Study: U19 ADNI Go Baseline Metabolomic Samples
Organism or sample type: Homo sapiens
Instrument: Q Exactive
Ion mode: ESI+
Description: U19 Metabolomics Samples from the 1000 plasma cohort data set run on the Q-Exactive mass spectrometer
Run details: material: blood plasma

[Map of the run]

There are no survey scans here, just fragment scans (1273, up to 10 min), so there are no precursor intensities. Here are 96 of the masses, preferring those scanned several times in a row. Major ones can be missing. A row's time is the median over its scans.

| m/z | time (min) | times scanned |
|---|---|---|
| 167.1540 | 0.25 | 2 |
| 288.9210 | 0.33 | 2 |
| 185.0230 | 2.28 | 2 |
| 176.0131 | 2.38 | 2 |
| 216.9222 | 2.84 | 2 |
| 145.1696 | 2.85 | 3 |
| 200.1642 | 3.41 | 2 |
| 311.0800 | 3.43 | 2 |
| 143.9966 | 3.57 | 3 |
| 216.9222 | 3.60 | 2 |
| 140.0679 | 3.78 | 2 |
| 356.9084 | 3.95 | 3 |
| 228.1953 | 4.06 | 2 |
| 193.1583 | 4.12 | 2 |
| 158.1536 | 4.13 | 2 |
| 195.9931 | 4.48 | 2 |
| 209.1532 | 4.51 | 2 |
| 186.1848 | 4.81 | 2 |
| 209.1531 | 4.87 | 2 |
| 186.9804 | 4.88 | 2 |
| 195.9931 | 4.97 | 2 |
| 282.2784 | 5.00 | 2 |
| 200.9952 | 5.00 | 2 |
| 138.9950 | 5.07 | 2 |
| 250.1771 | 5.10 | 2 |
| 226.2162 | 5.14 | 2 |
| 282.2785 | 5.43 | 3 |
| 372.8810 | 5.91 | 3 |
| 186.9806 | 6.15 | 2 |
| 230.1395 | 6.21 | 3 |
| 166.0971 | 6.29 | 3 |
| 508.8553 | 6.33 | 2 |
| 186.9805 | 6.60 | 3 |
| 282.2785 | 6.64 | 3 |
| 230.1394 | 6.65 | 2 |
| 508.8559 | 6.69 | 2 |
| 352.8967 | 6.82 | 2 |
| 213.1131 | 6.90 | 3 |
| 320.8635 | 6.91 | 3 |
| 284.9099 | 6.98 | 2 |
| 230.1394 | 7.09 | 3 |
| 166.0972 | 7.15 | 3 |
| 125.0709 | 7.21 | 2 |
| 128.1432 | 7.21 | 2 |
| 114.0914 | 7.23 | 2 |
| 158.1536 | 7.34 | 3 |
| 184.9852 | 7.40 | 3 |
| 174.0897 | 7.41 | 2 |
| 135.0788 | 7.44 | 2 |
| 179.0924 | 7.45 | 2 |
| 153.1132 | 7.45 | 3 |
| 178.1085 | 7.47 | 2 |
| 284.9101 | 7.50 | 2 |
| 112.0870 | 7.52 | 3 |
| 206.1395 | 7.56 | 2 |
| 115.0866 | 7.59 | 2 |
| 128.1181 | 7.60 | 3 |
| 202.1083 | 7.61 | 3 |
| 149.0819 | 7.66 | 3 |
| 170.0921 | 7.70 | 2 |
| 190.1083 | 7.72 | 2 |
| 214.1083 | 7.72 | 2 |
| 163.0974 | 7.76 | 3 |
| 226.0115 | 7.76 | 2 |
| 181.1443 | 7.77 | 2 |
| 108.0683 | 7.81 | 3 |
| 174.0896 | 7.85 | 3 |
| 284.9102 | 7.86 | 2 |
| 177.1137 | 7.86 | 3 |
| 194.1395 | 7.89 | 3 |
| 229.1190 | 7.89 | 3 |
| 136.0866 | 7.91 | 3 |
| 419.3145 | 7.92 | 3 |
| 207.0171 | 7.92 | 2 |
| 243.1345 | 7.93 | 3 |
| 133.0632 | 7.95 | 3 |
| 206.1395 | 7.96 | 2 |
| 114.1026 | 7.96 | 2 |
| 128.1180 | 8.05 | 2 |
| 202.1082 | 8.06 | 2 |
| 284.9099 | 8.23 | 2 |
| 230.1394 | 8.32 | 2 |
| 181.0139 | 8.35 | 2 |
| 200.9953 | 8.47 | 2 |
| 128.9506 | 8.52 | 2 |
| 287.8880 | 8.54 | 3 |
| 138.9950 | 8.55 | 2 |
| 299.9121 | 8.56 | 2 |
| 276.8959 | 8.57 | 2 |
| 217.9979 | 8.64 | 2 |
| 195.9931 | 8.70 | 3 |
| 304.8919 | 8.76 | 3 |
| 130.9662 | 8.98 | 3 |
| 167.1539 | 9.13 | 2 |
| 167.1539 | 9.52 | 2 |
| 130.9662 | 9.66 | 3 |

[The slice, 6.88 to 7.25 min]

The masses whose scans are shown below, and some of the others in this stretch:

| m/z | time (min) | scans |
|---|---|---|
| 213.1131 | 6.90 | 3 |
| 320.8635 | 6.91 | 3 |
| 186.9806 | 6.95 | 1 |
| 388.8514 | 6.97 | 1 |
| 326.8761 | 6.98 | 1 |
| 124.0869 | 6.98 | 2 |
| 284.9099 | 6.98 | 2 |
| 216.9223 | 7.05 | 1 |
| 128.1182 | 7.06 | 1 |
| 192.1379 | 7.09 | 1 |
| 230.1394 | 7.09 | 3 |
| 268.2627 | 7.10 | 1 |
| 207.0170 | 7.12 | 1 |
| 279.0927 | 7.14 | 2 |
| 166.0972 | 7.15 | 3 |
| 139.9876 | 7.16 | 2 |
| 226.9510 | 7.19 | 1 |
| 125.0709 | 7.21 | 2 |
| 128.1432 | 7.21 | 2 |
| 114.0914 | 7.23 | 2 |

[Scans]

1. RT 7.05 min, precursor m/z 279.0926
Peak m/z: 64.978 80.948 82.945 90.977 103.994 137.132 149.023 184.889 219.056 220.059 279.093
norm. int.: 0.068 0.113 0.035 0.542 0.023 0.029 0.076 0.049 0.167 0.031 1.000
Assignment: Tentative composition C18H16OP+. A better scan would help confirm this.

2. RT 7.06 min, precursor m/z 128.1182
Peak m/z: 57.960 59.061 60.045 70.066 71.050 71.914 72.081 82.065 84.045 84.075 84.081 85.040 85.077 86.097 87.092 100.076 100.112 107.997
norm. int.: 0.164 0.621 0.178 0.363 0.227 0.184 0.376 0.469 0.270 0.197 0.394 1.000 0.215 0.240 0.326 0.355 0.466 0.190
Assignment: Tentative composition C6H14N3+.

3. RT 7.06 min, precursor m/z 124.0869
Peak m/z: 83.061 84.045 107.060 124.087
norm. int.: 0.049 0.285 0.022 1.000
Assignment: Tentative composition C6H10N3+.

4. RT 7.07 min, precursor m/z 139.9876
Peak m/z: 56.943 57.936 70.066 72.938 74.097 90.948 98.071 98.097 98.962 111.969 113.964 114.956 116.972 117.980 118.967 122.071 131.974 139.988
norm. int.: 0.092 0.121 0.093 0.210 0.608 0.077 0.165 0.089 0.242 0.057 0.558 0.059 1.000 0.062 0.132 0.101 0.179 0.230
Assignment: Reads as inorganic or metal-containing ion. Confidence 0.80.

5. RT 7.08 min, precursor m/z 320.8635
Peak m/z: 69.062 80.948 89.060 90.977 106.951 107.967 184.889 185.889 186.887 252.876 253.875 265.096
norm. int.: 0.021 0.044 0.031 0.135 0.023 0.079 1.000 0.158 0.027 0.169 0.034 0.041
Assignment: Reads as inorganic or metal-containing ion. Confidence 0.80.

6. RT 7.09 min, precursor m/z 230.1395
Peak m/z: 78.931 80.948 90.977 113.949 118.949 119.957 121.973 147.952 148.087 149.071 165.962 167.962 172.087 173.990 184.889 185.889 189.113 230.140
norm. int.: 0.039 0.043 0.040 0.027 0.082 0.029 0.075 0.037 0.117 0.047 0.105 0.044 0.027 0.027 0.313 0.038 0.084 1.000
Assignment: Tentative composition C12H16N5+. The call may need more than this one scan.

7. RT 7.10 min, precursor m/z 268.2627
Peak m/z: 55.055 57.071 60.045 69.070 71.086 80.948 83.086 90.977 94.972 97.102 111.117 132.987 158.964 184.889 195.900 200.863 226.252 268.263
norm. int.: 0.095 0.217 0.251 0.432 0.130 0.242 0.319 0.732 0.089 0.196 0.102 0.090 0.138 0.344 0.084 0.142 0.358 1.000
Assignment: Tentative composition C17H34NO+. Confidence 0.80.
Candidates for C17H33NO [M+H]+, with the chance of each: 0.37 N-[(E)-pentadec-2-enyl]acetamide, CCCCCCCCCCCCC=CCNC(C)=O | 0.63 something else
Peaks: 268.263 precursor | 226.252 C15H32N+ | 111.117 C8H15+ | 97.102 C7H13+ | 83.086 C6H11+ | 71.086 C5H11+ | 69.070 C5H9+ | 60.045 C2H6NO+ | 57.071 C4H9+ | 55.055 C4H7+

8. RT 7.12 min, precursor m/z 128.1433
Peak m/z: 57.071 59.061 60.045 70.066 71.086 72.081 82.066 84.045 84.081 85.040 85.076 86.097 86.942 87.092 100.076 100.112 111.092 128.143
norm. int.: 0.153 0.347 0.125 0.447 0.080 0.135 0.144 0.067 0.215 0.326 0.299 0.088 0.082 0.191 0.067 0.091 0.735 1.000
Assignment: Ion C8H18N+, likely [M+H]+ of C8H17N; structure open. Much of the strong signal is not assigned to this ion.

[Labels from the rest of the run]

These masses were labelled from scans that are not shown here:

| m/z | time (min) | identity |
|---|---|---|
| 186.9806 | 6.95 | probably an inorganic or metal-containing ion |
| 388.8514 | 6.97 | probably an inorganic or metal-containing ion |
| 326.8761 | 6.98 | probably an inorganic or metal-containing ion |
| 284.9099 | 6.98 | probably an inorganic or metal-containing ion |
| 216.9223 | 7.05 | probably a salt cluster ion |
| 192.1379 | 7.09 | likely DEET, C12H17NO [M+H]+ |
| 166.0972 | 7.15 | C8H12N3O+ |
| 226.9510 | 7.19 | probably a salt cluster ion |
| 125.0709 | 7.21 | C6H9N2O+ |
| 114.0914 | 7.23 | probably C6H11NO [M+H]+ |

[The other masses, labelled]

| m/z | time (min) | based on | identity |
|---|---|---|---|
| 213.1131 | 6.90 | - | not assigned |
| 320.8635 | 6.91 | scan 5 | probably an inorganic or metal-containing ion |
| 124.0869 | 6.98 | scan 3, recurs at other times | tentatively C6H10N3+ (perhaps background, or a peak's tail) |
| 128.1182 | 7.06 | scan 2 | tentatively C6H14N3+ |
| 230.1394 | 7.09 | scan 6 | tentatively C12H16N5+ |
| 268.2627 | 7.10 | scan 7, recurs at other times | tentatively C17H34NO+ (perhaps background, or a peak's tail) |
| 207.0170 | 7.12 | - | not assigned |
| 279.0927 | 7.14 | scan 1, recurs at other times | tentatively C18H16OP+ (perhaps background, or a peak's tail) |
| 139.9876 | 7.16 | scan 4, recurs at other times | probably an inorganic or metal-containing ion (perhaps background, or a peak's tail) |
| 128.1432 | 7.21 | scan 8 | probably C8H17N [M+H]+ (the spectrum may be mixed) |